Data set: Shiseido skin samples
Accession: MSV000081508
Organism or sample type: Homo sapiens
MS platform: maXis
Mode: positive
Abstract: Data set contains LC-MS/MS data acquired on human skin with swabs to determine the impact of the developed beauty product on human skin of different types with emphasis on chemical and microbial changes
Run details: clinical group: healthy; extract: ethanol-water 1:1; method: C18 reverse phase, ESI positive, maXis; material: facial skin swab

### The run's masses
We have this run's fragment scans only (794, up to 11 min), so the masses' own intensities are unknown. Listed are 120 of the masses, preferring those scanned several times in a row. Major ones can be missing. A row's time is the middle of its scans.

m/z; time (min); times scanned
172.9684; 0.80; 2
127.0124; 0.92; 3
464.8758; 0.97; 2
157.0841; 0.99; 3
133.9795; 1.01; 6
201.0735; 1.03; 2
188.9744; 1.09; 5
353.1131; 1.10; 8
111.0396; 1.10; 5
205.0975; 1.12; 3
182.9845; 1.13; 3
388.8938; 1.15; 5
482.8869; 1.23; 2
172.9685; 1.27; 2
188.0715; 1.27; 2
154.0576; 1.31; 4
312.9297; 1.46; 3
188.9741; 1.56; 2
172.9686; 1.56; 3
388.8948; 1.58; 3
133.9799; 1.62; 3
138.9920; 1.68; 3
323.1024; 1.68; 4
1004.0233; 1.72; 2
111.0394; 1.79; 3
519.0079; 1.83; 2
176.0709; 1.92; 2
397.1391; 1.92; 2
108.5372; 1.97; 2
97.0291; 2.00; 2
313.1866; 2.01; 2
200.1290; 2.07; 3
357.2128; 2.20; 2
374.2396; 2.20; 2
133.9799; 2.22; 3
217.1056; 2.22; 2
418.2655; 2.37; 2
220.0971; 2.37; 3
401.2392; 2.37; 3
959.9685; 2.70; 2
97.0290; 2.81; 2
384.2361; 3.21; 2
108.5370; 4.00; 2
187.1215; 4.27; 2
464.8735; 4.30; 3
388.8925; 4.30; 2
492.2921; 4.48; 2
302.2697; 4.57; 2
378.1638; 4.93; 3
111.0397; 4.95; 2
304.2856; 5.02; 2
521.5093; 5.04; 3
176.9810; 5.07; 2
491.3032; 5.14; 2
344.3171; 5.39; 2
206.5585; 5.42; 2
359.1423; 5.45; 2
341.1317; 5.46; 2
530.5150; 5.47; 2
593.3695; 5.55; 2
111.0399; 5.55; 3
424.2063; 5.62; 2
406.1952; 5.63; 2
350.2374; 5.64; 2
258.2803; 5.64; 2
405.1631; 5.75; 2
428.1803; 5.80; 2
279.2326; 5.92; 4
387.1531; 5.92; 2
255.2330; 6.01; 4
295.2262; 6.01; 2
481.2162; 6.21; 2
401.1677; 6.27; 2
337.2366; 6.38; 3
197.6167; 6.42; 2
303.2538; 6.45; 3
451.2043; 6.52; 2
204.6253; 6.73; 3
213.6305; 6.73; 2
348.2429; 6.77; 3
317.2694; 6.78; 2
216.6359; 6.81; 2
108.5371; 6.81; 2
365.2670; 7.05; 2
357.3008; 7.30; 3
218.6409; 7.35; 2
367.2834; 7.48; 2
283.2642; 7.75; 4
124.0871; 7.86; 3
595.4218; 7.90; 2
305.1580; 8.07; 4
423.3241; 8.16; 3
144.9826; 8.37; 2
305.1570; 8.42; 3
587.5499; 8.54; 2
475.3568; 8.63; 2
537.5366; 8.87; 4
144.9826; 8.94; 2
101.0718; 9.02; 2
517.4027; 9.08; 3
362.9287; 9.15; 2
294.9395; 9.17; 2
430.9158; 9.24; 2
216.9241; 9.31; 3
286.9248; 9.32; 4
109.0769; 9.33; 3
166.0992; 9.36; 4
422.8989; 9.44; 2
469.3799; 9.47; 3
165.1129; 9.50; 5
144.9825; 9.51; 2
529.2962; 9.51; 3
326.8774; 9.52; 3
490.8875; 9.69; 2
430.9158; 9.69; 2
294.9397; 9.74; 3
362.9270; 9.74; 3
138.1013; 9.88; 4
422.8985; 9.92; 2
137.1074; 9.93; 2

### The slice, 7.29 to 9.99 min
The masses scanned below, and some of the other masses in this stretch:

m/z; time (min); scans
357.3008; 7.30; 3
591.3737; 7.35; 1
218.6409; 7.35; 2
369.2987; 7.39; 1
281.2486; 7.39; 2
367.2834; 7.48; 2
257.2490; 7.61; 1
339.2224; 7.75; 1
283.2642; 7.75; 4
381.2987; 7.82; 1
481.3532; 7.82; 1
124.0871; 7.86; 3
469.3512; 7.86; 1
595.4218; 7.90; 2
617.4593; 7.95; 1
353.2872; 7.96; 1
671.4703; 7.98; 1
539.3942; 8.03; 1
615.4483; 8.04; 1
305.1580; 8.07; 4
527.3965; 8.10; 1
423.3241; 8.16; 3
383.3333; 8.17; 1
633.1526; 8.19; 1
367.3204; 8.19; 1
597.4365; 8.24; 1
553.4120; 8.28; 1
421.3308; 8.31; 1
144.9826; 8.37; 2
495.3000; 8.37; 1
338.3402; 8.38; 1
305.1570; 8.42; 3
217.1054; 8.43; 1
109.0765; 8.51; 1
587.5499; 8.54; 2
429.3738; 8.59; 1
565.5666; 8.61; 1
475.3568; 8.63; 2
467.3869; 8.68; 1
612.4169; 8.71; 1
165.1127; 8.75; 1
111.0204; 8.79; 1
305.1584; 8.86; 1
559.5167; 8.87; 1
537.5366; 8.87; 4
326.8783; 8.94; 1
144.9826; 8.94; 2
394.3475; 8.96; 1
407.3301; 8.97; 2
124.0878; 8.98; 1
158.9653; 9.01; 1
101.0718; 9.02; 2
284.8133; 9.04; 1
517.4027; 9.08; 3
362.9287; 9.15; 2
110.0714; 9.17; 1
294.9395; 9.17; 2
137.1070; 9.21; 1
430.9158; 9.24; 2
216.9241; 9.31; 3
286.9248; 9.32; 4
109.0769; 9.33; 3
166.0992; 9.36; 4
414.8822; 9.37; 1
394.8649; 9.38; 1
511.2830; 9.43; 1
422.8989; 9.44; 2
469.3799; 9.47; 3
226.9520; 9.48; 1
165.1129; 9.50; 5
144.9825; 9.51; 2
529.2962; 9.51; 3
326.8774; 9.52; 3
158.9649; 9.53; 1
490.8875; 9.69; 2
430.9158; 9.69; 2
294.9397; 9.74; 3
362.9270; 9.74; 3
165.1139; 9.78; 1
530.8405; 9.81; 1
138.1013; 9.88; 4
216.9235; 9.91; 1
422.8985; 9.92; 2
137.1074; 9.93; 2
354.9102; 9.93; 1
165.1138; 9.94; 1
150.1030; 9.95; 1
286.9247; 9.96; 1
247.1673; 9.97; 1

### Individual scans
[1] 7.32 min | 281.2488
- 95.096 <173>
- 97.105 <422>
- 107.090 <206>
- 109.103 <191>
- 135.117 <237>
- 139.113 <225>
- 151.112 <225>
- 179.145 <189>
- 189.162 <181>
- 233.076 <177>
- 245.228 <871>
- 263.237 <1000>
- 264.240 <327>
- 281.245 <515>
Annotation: The ion is C18H33O2+. Estimated probability 0.98.
Peaks:
281.245: precursor
263.237: C18H31O+ loss of H2O
245.228: C18H29+ loss of 2 H2O
179.145: C12H19O+
151.112: C10H15O+
139.113: C9H15O+
135.117: C10H15+
109.103: C8H13+

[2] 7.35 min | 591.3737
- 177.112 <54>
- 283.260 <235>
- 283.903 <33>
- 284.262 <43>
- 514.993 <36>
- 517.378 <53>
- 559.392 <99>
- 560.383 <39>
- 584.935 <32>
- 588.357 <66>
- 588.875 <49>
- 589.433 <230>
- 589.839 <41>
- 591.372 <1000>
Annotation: Precursor loses C2H2O3 to 517.378.

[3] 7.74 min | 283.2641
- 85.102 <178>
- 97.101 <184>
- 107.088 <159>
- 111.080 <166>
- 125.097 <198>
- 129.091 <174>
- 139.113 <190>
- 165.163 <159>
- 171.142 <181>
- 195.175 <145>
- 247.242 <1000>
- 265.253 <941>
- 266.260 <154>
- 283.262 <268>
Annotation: The ion is C18H35O2+. Estimated probability 1.00.
Peaks:
283.262: precursor
265.253: C18H33O+ loss of H2O
247.242: C18H31+ loss of 2 H2O
195.175: C13H23O+ loss of C5H12O
165.163: C12H21+
139.113: C9H15O+
129.091: C7H13O2+
125.097: C8H13O+
111.080: C7H11O+
97.101: C7H13+
85.102: C6H13+

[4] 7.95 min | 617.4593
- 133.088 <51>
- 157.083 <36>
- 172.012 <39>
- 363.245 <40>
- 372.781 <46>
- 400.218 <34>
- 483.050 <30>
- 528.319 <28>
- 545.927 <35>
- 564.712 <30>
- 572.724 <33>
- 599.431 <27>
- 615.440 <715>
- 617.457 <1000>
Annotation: Best ion formula, uncertain: C32H66NaO9+. Another ion of the same compound would help confirm this.

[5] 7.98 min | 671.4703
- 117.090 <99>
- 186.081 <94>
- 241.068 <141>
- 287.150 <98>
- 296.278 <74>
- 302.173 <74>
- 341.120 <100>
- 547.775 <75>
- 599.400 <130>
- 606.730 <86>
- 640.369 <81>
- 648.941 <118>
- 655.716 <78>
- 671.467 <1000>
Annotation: Best ion formula, uncertain: C37H67O10+. A better scan would help confirm this.

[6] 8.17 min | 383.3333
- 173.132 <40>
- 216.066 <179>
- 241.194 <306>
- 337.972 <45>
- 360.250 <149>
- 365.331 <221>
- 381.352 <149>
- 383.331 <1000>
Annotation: Best ion formula, uncertain: C27H43O+. A better scan would help confirm this.

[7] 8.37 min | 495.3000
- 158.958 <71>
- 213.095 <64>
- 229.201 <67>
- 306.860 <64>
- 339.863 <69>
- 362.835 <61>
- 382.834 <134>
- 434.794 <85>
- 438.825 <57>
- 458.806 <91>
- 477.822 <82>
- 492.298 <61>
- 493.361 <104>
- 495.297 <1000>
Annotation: The ion is C29H45NaO3P+. Another ion of the same compound would help confirm this.

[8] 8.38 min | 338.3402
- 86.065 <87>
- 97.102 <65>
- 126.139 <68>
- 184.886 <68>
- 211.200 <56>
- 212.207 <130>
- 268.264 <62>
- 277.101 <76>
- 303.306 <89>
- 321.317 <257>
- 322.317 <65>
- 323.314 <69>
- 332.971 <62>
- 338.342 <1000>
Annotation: The ion is C22H44NO+. A better scan would help confirm this.

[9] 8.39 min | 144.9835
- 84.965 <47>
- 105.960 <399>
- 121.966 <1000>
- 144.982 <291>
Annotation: Best ion formula, uncertain: C5H2N2NaS+. Much of the strong signal is not assigned to this ion.

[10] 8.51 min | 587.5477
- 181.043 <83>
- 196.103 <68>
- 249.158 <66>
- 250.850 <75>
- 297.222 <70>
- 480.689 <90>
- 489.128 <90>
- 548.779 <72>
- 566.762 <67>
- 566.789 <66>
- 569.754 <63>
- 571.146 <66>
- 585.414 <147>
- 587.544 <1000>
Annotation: The ion is C36H72N2NaO2+. Another ion of the same compound would help confirm this.

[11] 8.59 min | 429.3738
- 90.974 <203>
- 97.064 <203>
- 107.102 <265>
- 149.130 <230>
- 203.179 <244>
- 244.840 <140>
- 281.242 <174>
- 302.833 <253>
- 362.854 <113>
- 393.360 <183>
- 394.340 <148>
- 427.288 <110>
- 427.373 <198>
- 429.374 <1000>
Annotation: Best ion formula, uncertain: C29H49O2+. A better scan would help confirm this. Much of the strong signal is not assigned to this ion.

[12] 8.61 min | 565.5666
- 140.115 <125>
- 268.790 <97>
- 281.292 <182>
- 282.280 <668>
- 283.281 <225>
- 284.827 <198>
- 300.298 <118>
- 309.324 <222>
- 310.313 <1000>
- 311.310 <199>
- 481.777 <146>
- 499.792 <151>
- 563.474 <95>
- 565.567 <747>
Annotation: Best ion formula, uncertain: C36H73N2O2+. Estimated probability 0.58.
Possible structures for C36H72N2O2 [M+H]+ (probability):
N-[2-(hexadecanoylamino)ethyl]octadecanamide, CCCCCCCCCCCCCCCCCC(=O)NCCNC(=O)CCCCCCCCCCCCCCC (0.37)
other (0.63)
Peaks:
565.567: precursor
310.313: C20H40NO+
309.324: C20H41N2+
282.280: C18H36NO+

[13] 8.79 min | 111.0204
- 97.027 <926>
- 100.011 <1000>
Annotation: Best ion formula, uncertain: C2H8O3P+. A better scan would help confirm this.

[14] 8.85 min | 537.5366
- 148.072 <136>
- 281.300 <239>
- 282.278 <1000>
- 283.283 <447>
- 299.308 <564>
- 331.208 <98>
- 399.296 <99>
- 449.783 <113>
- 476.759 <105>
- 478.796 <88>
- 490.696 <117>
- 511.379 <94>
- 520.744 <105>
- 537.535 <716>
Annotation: Best ion formula, uncertain: C34H69N2O2+. Estimated probability 0.82.
Possible structures for C34H68N2O2 [M+H]+ (probability):
N-[2-(hexadecanoylamino)ethyl]hexadecanamide, CCCCCCCCCCCCCCCC(=O)NCCNC(=O)CCCCCCCCCCCCCCC (0.19)
2-hexyl-N-[2-(2-hexyldecanoylamino)ethyl]decanamide, CCCCCCCCC(CCCCCC)C(=O)NCCNC(=O)C(CCCCCC)CCCCCCCC (0.03)
other (0.78)
Peaks:
537.535: precursor
299.308: C18H39N2O+
282.278: C18H36NO+

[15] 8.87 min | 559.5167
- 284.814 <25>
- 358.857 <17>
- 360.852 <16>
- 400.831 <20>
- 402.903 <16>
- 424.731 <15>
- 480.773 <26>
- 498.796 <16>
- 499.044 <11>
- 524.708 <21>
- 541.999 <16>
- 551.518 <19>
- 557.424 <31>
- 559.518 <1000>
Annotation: The ion is C34H68N2NaO2+. Another ion of the same compound would help confirm this.

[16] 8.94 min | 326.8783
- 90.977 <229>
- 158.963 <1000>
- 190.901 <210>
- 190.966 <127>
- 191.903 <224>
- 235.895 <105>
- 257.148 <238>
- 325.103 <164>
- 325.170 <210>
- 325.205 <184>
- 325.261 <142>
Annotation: Likely salt cluster ion: C2H4O4Cl2F3Na3K+. A better scan would help confirm this. Estimated probability 0.93.

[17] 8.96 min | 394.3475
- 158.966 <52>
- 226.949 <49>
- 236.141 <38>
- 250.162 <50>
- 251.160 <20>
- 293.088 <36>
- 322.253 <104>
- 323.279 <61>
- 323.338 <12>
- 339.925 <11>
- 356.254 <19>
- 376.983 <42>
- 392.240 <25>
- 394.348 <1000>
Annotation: Best ion formula, uncertain: C28H44N+. A better scan would help confirm this.

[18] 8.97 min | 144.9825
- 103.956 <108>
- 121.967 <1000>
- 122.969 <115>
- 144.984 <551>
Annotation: The ion is C5H2N2NaS+. A better scan would help confirm this. Much of the strong signal is not assigned to this ion.

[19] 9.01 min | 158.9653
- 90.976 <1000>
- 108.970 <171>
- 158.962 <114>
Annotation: Likely salt cluster ion. A better scan would help confirm this. Estimated probability 0.95.

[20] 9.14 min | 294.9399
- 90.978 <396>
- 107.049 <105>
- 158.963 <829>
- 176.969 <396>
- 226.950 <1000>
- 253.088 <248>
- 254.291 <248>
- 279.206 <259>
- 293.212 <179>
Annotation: Likely salt cluster ion. Estimated probability 0.80.

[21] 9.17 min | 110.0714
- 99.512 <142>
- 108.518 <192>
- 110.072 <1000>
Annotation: Best ion formula, uncertain: C5H8N3+. A better scan would help confirm this.

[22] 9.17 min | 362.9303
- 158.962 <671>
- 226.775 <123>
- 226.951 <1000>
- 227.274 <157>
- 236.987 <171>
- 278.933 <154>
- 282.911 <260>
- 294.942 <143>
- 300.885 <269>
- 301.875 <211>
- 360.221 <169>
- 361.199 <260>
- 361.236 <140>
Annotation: Likely inorganic or metal-containing ion. A better scan would help confirm this. Estimated probability 0.60.

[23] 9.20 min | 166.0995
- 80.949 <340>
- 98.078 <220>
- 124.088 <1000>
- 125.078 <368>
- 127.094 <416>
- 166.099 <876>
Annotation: Best ion formula, uncertain: C8H12N3O+. A better scan would help confirm this.

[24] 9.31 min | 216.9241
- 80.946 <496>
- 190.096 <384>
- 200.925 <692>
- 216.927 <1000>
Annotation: Likely salt cluster ion: C2H2O4ClNa4+. A better scan would help confirm this. Estimated probability 0.95.

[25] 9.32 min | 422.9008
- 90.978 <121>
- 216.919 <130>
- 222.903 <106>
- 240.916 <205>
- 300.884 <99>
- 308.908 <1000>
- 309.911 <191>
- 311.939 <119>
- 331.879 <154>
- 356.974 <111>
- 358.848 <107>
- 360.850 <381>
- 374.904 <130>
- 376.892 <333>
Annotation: Likely inorganic or metal-containing ion. A better scan would help confirm this. Estimated probability 0.73.

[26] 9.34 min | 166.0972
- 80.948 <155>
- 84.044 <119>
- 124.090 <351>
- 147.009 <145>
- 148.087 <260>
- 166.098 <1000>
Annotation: The ion is C8H12N3O+. A better scan would help confirm this.

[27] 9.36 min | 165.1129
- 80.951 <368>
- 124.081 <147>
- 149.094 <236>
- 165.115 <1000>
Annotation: Best ion formula, uncertain: C8H13N4+. A better scan would help confirm this.

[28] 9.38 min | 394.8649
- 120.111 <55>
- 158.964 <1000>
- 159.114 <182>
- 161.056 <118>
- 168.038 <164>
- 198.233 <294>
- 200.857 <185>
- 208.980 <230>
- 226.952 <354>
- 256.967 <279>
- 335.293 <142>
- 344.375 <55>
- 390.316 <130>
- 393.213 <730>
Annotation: Likely salt cluster ion: C3H7O8Cl2Na5K+. A better scan would help confirm this. Estimated probability 0.94.

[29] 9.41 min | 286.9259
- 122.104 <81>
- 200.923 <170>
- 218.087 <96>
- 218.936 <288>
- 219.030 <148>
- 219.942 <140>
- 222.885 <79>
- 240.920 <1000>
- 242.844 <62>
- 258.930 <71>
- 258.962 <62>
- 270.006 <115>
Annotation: Likely inorganic or metal-containing ion. Estimated probability 0.80.

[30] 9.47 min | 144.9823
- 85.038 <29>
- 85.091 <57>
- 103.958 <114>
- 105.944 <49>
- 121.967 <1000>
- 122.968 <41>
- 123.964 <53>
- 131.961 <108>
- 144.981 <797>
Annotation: Likely inorganic or metal-containing ion. Estimated probability 0.80.

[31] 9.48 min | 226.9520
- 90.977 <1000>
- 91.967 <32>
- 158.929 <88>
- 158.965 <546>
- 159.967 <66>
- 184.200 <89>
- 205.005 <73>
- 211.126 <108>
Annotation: Likely salt cluster ion. Estimated probability 0.97.

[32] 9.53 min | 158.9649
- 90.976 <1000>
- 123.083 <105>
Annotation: Likely salt cluster ion. A better scan would help confirm this. Estimated probability 0.94.

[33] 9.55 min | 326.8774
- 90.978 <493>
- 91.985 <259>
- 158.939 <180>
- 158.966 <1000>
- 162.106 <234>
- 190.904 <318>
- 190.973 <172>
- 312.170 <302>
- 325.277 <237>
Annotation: Likely inorganic or metal-containing ion. A better scan would help confirm this. Estimated probability 0.73.

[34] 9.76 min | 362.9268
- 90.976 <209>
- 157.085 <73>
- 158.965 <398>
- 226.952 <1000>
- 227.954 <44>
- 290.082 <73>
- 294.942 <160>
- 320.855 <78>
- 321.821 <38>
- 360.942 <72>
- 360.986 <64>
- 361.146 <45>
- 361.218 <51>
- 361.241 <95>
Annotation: Likely salt cluster ion. Estimated probability 0.80.

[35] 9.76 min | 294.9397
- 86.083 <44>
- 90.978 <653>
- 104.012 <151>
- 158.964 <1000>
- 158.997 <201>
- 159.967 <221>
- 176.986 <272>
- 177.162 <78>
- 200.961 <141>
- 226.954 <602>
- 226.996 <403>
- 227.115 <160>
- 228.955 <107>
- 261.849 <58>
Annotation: Likely salt cluster ion. Estimated probability 0.97.

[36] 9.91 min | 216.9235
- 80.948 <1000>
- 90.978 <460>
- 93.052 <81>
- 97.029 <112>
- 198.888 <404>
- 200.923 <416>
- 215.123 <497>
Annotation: Likely salt cluster ion: C2H2O4ClNa4+. A better scan would help confirm this. Estimated probability 0.95.

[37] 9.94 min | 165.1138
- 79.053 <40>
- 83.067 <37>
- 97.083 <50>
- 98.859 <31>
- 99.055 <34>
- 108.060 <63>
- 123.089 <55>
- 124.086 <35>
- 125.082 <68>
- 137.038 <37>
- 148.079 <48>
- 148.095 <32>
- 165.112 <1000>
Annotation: Best ion formula, uncertain: C8H13N4+. A better scan would help confirm this.

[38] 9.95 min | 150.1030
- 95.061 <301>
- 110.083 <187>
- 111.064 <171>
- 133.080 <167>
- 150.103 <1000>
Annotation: Ion C8H12N3+, likely [M+H]+ of C8H11N3; structure open. Estimated probability 0.92.
Possible structures for C8H11N3 [M+H]+ (probability):
4-N-cyclopropylpyridine-3,4-diamine, Nc1cnccc1NC1CC1 (0.15)
3,5,11-triazatricyclo[6.2.1.02,6]undeca-2(6),3-diene, c1nc2c([nH]1)CC1CCC2N1 (0.06)
5-methyl-5,6,7,8-tetrahydropyrido[3,4-b]pyrazine, CC1NCCc2nccnc21 (0.05)
other (0.74)
Peaks:
150.103: precursor
95.061: C5H7N2+ loss of C3H5N

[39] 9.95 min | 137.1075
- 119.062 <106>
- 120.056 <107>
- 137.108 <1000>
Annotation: Best ion formula, uncertain: C8H13N2+. A better scan would help confirm this.

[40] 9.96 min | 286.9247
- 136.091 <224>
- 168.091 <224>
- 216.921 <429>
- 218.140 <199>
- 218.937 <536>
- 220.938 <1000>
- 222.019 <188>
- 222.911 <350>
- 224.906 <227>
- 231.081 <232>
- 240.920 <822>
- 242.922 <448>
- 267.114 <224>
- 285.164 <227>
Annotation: Likely inorganic or metal-containing ion. A better scan would help confirm this. Estimated probability 0.76.

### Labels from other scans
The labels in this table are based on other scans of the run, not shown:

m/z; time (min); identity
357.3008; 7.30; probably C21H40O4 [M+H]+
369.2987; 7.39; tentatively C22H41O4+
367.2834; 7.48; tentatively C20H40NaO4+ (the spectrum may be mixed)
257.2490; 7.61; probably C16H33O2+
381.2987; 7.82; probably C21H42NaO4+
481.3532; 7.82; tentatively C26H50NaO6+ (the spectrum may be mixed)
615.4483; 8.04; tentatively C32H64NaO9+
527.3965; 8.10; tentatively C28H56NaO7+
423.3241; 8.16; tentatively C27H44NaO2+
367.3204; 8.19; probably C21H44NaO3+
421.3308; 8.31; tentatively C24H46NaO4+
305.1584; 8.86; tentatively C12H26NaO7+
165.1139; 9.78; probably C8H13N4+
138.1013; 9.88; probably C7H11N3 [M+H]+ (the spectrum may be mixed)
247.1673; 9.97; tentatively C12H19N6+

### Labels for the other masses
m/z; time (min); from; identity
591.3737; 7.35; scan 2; no label
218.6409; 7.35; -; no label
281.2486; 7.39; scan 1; C18H33O2+
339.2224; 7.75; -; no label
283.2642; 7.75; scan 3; C18H35O2+
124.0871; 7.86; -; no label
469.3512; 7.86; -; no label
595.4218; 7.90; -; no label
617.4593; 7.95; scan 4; tentatively C32H66NaO9+
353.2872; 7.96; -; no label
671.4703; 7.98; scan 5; tentatively C37H67O10+
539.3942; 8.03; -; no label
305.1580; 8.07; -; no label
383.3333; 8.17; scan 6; tentatively C27H43O+
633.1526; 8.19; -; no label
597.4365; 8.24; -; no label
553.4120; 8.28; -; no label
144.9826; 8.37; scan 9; tentatively C5H2N2NaS+ (the spectrum may be mixed)
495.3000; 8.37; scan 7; probably C29H45NaO3P+
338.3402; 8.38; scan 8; probably C22H44NO+
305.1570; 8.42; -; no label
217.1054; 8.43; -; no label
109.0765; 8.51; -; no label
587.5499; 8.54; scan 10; probably C36H72N2NaO2+
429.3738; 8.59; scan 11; tentatively C29H49O2+ (the spectrum may be mixed)
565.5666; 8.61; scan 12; tentatively C36H73N2O2+
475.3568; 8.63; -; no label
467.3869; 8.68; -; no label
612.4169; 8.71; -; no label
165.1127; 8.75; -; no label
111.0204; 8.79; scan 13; tentatively C2H8O3P+
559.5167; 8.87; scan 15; probably C34H68N2NaO2+
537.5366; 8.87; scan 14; tentatively C34H69N2O2+
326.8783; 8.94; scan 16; probably a salt cluster ion
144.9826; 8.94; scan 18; probably C5H2N2NaS+ (the spectrum may be mixed)
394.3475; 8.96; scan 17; tentatively C28H44N+
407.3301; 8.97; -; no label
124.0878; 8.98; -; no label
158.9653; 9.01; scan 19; probably a salt cluster ion
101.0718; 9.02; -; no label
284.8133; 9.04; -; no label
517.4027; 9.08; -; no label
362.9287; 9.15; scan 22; probably an inorganic or metal-containing ion
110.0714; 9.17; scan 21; tentatively C5H8N3+
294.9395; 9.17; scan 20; probably a salt cluster ion
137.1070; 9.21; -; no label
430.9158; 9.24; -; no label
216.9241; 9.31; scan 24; probably a salt cluster ion
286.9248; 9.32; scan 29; probably an inorganic or metal-containing ion
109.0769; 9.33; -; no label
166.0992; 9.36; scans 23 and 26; tentatively C8H12N3O+
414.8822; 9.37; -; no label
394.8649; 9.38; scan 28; probably a salt cluster ion
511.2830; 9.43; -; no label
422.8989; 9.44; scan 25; probably an inorganic or metal-containing ion
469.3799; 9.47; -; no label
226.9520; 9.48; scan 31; probably a salt cluster ion
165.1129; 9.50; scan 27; tentatively C8H13N4+
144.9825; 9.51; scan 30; probably an inorganic or metal-containing ion
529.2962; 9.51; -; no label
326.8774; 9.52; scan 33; probably an inorganic or metal-containing ion
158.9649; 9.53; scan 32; probably a salt cluster ion
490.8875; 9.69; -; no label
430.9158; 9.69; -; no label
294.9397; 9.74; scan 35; probably a salt cluster ion
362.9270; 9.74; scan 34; probably a salt cluster ion
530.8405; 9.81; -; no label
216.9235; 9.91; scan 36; probably a salt cluster ion
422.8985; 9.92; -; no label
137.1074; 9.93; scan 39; tentatively C8H13N2+
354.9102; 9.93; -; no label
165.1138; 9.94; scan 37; tentatively C8H13N4+
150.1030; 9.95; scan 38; probably C8H11N3 [M+H]+
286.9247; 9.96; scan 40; probably an inorganic or metal-containing ion